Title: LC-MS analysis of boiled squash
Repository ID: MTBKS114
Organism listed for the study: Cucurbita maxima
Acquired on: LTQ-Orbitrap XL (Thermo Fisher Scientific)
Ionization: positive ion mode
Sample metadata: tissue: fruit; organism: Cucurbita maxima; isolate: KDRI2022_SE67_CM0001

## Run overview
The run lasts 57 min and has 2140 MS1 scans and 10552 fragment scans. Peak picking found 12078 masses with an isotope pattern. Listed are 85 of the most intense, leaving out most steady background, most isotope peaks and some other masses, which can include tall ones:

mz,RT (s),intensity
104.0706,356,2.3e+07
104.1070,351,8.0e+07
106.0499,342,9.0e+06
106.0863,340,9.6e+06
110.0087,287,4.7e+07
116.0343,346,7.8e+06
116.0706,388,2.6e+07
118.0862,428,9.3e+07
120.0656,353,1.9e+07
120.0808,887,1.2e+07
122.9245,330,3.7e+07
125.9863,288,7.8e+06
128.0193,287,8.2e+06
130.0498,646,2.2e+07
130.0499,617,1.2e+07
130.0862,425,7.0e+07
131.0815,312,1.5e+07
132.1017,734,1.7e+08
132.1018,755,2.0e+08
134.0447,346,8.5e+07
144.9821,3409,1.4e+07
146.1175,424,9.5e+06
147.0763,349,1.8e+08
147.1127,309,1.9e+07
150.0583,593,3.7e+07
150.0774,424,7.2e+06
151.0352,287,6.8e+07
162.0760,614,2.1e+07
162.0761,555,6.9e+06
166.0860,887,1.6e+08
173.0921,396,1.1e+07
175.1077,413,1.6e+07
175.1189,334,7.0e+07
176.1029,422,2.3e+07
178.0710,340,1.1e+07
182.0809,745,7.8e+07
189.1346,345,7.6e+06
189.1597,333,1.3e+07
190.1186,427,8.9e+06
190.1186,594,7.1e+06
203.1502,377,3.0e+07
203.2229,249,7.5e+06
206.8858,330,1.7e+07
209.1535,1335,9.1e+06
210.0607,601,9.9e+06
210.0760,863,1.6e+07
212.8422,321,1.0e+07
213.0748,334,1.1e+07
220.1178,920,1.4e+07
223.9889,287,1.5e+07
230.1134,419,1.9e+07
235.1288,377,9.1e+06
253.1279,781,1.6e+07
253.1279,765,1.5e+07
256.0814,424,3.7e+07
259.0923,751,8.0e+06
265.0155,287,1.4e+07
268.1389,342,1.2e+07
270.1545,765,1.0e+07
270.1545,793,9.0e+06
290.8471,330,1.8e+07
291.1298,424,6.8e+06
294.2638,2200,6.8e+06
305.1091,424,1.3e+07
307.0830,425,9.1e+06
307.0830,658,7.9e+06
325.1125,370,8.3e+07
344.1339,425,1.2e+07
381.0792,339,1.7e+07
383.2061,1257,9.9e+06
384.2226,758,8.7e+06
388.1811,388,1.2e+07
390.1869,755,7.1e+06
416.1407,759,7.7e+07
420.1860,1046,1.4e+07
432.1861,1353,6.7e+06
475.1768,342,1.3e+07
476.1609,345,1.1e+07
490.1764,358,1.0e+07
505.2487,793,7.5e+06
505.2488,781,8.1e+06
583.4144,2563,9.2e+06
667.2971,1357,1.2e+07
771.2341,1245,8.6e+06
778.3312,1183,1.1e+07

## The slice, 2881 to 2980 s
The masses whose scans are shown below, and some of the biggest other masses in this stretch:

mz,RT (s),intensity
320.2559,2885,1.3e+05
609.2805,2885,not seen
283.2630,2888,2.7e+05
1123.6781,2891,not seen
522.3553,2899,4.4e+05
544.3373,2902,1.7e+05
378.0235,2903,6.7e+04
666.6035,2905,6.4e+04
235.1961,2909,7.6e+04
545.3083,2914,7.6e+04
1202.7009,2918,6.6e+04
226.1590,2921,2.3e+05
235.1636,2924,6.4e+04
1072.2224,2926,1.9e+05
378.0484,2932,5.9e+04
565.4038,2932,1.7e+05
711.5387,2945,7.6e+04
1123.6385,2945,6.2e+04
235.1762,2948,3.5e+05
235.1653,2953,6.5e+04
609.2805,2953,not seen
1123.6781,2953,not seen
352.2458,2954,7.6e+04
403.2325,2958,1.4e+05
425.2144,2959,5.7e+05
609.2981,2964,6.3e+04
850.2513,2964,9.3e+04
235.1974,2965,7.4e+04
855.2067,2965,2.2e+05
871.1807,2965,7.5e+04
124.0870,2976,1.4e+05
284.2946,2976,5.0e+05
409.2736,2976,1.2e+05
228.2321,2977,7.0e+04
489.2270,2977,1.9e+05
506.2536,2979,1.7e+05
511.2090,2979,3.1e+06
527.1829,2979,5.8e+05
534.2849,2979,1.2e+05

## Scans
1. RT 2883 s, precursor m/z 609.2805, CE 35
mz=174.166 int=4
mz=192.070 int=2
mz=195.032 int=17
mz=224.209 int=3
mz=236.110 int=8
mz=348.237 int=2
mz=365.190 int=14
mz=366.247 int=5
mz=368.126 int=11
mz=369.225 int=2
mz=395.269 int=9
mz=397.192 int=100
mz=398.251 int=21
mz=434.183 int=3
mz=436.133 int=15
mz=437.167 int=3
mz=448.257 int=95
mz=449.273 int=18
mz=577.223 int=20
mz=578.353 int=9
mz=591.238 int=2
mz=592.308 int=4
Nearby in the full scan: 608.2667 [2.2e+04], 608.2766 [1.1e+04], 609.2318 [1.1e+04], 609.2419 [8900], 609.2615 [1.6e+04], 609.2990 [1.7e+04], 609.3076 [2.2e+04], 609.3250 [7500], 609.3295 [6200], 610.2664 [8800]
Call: [M+H]+ of C33H40N2O9; best candidate, uncertain: Reserpine, COC(=O)C1C2CC3c4[nH]c5cc(OC)ccc5c4CCN3CC2CC(OC(=O)c2cc(OC)c(OC)c(OC)c2)C1OC. A better scan would help confirm this. (p = 0.51).
Candidates for C33H40N2O9 [M+H]+, with the chance of each: Reserpine, COC(=O)C1C2CC3c4[nH]c5cc(OC)ccc5c4CCN3CC2CC(OC(=O)c2cc(OC)c(OC)c(OC)c2)C1OC 51%; Methoserpidine, COC(=O)C1C2CC3c4[nH]c5ccc(OC)cc5c4CCN3CC2CC(OC(=O)c2cc(OC)c(OC)c(OC)c2)C1OC 14%; other 35%
Fragment ions: 395.269 C25H35N2O2+

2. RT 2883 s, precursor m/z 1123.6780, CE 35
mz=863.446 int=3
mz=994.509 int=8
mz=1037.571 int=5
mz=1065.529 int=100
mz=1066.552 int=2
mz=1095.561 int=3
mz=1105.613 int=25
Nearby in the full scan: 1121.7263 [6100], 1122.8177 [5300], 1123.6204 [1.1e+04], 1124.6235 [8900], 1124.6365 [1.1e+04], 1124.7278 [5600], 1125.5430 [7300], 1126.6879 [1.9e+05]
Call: Best ion formula, uncertain: C60H92N8NaO11+. A better scan would help confirm this. Much of the strong signal is not assigned to this ion.

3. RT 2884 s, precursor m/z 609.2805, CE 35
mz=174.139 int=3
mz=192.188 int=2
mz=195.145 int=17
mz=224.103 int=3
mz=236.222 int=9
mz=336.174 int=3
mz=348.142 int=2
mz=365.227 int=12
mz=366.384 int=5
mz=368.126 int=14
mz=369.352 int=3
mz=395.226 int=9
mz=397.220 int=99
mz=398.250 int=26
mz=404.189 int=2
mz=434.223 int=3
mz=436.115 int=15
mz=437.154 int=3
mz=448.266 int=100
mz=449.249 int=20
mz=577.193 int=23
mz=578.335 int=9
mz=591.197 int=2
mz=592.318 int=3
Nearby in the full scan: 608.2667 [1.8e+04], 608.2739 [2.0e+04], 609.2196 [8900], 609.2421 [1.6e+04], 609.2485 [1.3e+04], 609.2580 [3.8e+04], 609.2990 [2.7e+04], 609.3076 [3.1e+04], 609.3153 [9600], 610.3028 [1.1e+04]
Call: [M+H]+ of C33H40N2O9; best candidate, uncertain: Reserpine, COC(=O)C1C2CC3c4[nH]c5cc(OC)ccc5c4CCN3CC2CC(OC(=O)c2cc(OC)c(OC)c(OC)c2)C1OC. A better scan would help confirm this. (p = 0.51).
Candidates for C33H40N2O9 [M+H]+, with the chance of each: Reserpine, COC(=O)C1C2CC3c4[nH]c5cc(OC)ccc5c4CCN3CC2CC(OC(=O)c2cc(OC)c(OC)c(OC)c2)C1OC 51%; Methoserpidine, COC(=O)C1C2CC3c4[nH]c5ccc(OC)cc5c4CCN3CC2CC(OC(=O)c2cc(OC)c(OC)c(OC)c2)C1OC 15%; other 34%

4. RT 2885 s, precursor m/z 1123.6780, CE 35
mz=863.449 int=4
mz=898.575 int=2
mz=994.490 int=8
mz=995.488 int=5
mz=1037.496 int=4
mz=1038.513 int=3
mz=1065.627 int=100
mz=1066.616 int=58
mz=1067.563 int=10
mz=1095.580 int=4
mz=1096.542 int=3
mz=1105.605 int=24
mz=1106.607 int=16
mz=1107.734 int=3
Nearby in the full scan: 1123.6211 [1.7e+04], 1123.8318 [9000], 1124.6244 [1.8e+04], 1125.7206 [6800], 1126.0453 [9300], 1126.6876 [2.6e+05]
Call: Tentatively Aureobasidin A, CCC(C)C1NC(=O)C2CCCN2C(=O)C(Cc2ccccc2)N(C)C(=O)C(Cc2ccccc2)NC(=O)C(C(C)C)N(C)C(=O)C(C(C)CC)OC(=O)C(C(C)(C)O)N(C)C(=O)C(CC(C)C)NC(=O)C(C(C)C)N(C)C1=O or a related isomer (C60H92N8O11, [M+Na]+). A better scan would help confirm this. (p = 0.68).
Fragment ions: 1066.616 C57H85N7NaO11+ (loss of C3H7N)

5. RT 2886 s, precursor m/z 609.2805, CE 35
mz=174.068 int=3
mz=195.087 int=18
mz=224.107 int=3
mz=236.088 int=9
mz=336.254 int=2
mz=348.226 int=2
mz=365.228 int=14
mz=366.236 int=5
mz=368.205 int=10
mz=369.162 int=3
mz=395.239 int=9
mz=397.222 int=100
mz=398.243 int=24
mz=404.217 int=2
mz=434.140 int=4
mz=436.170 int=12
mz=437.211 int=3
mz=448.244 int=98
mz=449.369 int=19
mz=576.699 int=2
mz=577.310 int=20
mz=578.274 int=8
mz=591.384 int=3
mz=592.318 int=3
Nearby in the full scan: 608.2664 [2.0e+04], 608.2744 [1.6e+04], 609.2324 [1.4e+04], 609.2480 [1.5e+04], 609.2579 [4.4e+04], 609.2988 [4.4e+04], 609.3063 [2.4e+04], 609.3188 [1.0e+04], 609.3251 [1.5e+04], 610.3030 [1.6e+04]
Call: [M+H]+ of C33H40N2O9; best candidate, uncertain: Reserpine, COC(=O)C1C2CC3c4[nH]c5cc(OC)ccc5c4CCN3CC2CC(OC(=O)c2cc(OC)c(OC)c(OC)c2)C1OC. A better scan would help confirm this. (p = 0.51).
Candidates for C33H40N2O9 [M+H]+, with the chance of each: Reserpine, COC(=O)C1C2CC3c4[nH]c5cc(OC)ccc5c4CCN3CC2CC(OC(=O)c2cc(OC)c(OC)c(OC)c2)C1OC 51%; Methoserpidine, COC(=O)C1C2CC3c4[nH]c5ccc(OC)cc5c4CCN3CC2CC(OC(=O)c2cc(OC)c(OC)c(OC)c2)C1OC 14%; other 35%
Fragment ions: 195.087 C7H15O6+; 368.205 C19H30NO6+

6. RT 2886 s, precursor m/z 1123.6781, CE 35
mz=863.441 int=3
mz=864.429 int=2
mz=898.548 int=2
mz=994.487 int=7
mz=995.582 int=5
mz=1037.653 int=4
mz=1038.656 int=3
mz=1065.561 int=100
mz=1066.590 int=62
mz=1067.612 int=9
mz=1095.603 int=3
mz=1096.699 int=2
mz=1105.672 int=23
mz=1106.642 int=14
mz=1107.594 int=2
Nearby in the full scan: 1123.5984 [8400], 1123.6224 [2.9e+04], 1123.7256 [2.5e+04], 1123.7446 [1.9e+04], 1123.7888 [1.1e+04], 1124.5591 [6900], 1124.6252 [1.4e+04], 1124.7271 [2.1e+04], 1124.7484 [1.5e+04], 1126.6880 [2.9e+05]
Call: Best ion formula, uncertain: C60H92N8NaO11+. A better scan would help confirm this. Much of the strong signal is not assigned to this ion.

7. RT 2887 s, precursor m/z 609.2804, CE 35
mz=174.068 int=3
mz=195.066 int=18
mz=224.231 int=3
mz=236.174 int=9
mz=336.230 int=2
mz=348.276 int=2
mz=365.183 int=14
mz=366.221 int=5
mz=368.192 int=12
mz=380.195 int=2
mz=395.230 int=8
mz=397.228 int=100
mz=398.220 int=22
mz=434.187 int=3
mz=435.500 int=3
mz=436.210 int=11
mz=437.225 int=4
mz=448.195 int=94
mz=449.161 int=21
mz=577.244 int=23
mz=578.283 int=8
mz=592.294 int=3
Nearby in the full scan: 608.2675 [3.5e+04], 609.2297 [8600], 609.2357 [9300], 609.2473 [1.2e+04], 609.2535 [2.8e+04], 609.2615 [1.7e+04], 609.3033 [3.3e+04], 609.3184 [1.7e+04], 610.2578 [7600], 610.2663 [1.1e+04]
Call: [M+H]+ of C33H40N2O9; best candidate, uncertain: Reserpine, COC(=O)C1C2CC3c4[nH]c5cc(OC)ccc5c4CCN3CC2CC(OC(=O)c2cc(OC)c(OC)c(OC)c2)C1OC. (p = 0.56).
Candidates for C33H40N2O9 [M+H]+, with the chance of each: Reserpine, COC(=O)C1C2CC3c4[nH]c5cc(OC)ccc5c4CCN3CC2CC(OC(=O)c2cc(OC)c(OC)c(OC)c2)C1OC 56%; Methoserpidine, COC(=O)C1C2CC3c4[nH]c5ccc(OC)cc5c4CCN3CC2CC(OC(=O)c2cc(OC)c(OC)c(OC)c2)C1OC 25%; other 19%
Fragment ions: 195.066 C10H11O4+; 366.221 C27H28N+; 368.192 C15H30NO9+; 397.228 C27H29N2O+; 436.210 C26H30NO5+ (loss of C7H11NO4); 449.161 C26H25O7+ (loss of C7H16N2O2)

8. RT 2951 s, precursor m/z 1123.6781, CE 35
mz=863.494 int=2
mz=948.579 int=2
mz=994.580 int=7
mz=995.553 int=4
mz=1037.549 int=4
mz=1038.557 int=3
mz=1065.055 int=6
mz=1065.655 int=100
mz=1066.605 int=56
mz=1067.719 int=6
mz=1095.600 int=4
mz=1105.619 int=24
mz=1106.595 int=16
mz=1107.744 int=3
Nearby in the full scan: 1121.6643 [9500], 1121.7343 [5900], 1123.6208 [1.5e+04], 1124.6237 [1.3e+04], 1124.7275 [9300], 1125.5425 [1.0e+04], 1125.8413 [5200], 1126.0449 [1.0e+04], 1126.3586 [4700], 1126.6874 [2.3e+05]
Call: Best ion formula, uncertain: C60H92N8NaO11+. A better scan would help confirm this.

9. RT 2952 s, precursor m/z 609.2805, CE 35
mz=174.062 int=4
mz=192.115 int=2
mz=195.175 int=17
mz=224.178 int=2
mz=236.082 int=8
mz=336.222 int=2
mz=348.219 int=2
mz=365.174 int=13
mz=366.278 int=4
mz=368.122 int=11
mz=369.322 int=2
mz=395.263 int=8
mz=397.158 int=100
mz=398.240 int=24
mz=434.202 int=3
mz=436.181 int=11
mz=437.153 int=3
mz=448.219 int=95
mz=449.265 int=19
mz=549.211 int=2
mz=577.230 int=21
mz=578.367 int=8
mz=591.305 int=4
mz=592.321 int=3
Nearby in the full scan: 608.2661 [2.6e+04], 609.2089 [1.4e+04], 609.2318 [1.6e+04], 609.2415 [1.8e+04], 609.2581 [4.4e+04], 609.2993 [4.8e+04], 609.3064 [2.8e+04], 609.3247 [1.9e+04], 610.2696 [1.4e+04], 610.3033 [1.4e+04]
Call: [M+H]+ of C33H40N2O9; best candidate, uncertain: Reserpine, COC(=O)C1C2CC3c4[nH]c5cc(OC)ccc5c4CCN3CC2CC(OC(=O)c2cc(OC)c(OC)c(OC)c2)C1OC. A better scan would help confirm this. (p = 0.52).
Candidates for C33H40N2O9 [M+H]+, with the chance of each: Reserpine, COC(=O)C1C2CC3c4[nH]c5cc(OC)ccc5c4CCN3CC2CC(OC(=O)c2cc(OC)c(OC)c(OC)c2)C1OC 52%; Methoserpidine, COC(=O)C1C2CC3c4[nH]c5ccc(OC)cc5c4CCN3CC2CC(OC(=O)c2cc(OC)c(OC)c(OC)c2)C1OC 14%; other 34%
Fragment ions: 195.175 C13H23O+; 366.278 C25H36NO+; 397.158 C18H25N2O8+

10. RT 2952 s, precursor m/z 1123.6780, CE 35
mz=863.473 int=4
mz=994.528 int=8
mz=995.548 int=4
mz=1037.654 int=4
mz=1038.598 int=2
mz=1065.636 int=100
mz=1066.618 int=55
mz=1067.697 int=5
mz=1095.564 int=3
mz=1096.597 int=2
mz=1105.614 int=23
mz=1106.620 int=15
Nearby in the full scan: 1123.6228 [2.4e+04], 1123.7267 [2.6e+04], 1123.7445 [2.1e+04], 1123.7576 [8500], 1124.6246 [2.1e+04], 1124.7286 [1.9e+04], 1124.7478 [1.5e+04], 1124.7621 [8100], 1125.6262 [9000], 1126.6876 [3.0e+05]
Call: Tentatively Aureobasidin A, CCC(C)C1NC(=O)C2CCCN2C(=O)C(Cc2ccccc2)N(C)C(=O)C(Cc2ccccc2)NC(=O)C(C(C)C)N(C)C(=O)C(C(C)CC)OC(=O)C(C(C)(C)O)N(C)C(=O)C(CC(C)C)NC(=O)C(C(C)C)N(C)C1=O or a related isomer (C60H92N8O11, [M+Na]+). (p = 0.60).
Fragment ions: 994.528 C52H73N7NaO11+ (loss of C8H19N); 1066.618 C57H85N7NaO11+ (loss of C3H7N)

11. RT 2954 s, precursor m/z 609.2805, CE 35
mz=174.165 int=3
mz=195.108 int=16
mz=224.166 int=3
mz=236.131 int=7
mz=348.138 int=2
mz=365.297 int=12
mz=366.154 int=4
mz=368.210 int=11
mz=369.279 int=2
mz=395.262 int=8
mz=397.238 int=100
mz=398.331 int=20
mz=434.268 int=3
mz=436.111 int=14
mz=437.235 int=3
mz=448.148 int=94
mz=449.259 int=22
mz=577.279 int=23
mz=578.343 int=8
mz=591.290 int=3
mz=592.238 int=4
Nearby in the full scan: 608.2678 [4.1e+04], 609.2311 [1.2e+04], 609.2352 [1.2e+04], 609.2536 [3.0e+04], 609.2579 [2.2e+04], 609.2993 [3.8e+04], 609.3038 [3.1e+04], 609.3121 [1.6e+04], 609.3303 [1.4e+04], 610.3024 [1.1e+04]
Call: [M+H]+ of C33H40N2O9; best candidate, uncertain: Reserpine, COC(=O)C1C2CC3c4[nH]c5cc(OC)ccc5c4CCN3CC2CC(OC(=O)c2cc(OC)c(OC)c(OC)c2)C1OC. A better scan would help confirm this. (p = 0.50).
Candidates for C33H40N2O9 [M+H]+, with the chance of each: Reserpine, COC(=O)C1C2CC3c4[nH]c5cc(OC)ccc5c4CCN3CC2CC(OC(=O)c2cc(OC)c(OC)c(OC)c2)C1OC 50%; Methoserpidine, COC(=O)C1C2CC3c4[nH]c5ccc(OC)cc5c4CCN3CC2CC(OC(=O)c2cc(OC)c(OC)c(OC)c2)C1OC 5%; other 45%
Fragment ions: 365.297 C25H37N2+; 366.154 C18H24NO7+; 397.238 C25H33O4+; 449.259 C31H33N2O+

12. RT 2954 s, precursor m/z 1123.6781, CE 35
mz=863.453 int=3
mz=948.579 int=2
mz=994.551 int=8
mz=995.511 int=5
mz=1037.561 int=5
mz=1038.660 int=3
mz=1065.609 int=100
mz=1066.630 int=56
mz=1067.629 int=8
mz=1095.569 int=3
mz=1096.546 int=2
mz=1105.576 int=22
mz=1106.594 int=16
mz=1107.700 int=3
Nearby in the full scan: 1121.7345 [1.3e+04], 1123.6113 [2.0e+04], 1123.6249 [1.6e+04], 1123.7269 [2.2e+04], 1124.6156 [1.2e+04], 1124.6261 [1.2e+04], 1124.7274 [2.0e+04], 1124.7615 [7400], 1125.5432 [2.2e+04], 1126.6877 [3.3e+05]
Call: Tentatively Aureobasidin A, CCC(C)C1NC(=O)C2CCCN2C(=O)C(Cc2ccccc2)N(C)C(=O)C(Cc2ccccc2)NC(=O)C(C(C)C)N(C)C(=O)C(C(C)CC)OC(=O)C(C(C)(C)O)N(C)C(=O)C(CC(C)C)NC(=O)C(C(C)C)N(C)C1=O or a related isomer (C60H92N8O11, [M+Na]+). (p = 0.60).
Candidates for C60H92N8O11 [M+Na]+, with the chance of each: Aureobasidin A, CCC(C)C1NC(=O)C2CCCN2C(=O)C(Cc2ccccc2)N(C)C(=O)C(Cc2ccccc2)NC(=O)C(C(C)C)N(C)C(=O)C(C(C)CC)OC(=O)C(C(C)(C)O)N(C)C(=O)C(CC(C)C)NC(=O)C(C(C)C)N(C)C1=O 16%; other 84%
Fragment ions: 994.551 C54H77N5NaO11+ (loss of C6H15N3); 995.511 C51H72N8NaO11+ (loss of C9H20); 1037.561 C54H78N8NaO11+ (loss of C6H14)

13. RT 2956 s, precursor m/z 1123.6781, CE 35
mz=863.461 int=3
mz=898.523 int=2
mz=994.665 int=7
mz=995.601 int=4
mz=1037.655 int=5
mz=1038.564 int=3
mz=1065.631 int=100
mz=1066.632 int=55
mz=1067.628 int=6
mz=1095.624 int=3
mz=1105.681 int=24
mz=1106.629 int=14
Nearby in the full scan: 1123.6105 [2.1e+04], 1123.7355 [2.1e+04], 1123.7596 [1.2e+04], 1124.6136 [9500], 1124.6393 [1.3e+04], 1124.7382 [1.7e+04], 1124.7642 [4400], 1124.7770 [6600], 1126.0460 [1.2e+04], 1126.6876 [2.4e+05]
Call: Tentatively Aureobasidin A, CCC(C)C1NC(=O)C2CCCN2C(=O)C(Cc2ccccc2)N(C)C(=O)C(Cc2ccccc2)NC(=O)C(C(C)C)N(C)C(=O)C(C(C)CC)OC(=O)C(C(C)(C)O)N(C)C(=O)C(CC(C)C)NC(=O)C(C(C)C)N(C)C1=O or a related isomer (C60H92N8O11, [M+Na]+). A better scan would help confirm this. (p = 0.68)

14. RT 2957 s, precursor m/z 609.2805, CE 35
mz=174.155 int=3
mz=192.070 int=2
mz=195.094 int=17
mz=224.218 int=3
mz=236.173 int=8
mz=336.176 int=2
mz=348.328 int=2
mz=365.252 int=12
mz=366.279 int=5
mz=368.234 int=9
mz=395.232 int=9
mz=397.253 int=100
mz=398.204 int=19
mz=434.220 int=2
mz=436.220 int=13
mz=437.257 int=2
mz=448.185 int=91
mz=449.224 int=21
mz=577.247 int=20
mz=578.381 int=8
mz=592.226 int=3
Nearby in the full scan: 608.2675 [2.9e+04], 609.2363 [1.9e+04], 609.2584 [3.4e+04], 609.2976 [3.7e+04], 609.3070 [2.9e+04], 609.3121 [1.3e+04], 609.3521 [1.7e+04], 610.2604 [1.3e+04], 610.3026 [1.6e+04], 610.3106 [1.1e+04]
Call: [M+H]+ of C33H40N2O9; best candidate, uncertain: Reserpine, COC(=O)C1C2CC3c4[nH]c5cc(OC)ccc5c4CCN3CC2CC(OC(=O)c2cc(OC)c(OC)c(OC)c2)C1OC. A better scan would help confirm this. (p = 0.52).
Candidates for C33H40N2O9 [M+H]+, with the chance of each: Reserpine, COC(=O)C1C2CC3c4[nH]c5cc(OC)ccc5c4CCN3CC2CC(OC(=O)c2cc(OC)c(OC)c(OC)c2)C1OC 52%; Methoserpidine, COC(=O)C1C2CC3c4[nH]c5ccc(OC)cc5c4CCN3CC2CC(OC(=O)c2cc(OC)c(OC)c(OC)c2)C1OC 16%; other 32%
Fragment ions: 366.279 C25H36NO+; 395.232 C24H31N2O3+

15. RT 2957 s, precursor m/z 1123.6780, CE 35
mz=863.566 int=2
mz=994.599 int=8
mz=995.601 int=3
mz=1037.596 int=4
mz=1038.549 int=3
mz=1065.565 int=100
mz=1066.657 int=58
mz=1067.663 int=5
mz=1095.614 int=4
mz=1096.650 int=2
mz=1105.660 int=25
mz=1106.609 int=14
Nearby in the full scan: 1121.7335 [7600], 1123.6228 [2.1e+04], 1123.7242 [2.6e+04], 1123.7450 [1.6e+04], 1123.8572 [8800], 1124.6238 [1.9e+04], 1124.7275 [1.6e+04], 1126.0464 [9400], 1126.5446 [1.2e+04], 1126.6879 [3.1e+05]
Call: Best ion formula, uncertain: C60H92N8NaO11+. A better scan would help confirm this. Much of the strong signal is not assigned to this ion.

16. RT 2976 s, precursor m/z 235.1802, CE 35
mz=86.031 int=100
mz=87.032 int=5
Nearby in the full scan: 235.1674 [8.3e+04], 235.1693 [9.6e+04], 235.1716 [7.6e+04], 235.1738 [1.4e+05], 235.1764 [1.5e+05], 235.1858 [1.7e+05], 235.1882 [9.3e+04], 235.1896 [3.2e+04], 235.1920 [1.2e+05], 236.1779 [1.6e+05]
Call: Best ion formula, uncertain: C14H23N2O+. Much of the strong signal is not assigned to this ion.

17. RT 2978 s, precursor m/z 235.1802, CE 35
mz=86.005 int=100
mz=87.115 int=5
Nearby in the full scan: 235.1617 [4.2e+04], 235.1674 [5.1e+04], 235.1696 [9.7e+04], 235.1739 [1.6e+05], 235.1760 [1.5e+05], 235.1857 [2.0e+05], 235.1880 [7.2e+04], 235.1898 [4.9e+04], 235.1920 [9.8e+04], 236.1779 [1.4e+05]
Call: Best ion formula, uncertain: C14H23N2O+. Much of the strong signal is not assigned to this ion.

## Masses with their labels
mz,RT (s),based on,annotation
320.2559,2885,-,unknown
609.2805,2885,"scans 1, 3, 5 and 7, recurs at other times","tentatively Reserpine, C33H40N2O9 [M+H]+, often an added standard (not in the survey scan, so doubtful) (perhaps background, or a peak's tail)"
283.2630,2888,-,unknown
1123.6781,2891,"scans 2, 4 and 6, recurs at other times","tentatively Aureobasidin A or an isomer, C60H92N8O11 [M+Na]+ (not in the survey scan, so doubtful) (perhaps background, or a peak's tail)"
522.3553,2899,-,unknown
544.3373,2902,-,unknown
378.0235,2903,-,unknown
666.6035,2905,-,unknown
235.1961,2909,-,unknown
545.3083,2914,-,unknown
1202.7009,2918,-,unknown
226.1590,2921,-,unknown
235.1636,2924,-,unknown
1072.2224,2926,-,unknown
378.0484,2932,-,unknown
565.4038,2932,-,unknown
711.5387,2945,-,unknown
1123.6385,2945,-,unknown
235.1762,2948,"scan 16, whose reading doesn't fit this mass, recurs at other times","unknown (perhaps background, or a peak's tail)"
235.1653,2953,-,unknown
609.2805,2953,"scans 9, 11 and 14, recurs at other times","tentatively Reserpine, C33H40N2O9 [M+H]+, often an added standard (not in the survey scan, so doubtful) (perhaps background, or a peak's tail)"
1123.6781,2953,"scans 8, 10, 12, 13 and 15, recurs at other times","tentatively Aureobasidin A or an isomer, C60H92N8O11 [M+Na]+ (not in the survey scan, so doubtful) (perhaps background, or a peak's tail)"
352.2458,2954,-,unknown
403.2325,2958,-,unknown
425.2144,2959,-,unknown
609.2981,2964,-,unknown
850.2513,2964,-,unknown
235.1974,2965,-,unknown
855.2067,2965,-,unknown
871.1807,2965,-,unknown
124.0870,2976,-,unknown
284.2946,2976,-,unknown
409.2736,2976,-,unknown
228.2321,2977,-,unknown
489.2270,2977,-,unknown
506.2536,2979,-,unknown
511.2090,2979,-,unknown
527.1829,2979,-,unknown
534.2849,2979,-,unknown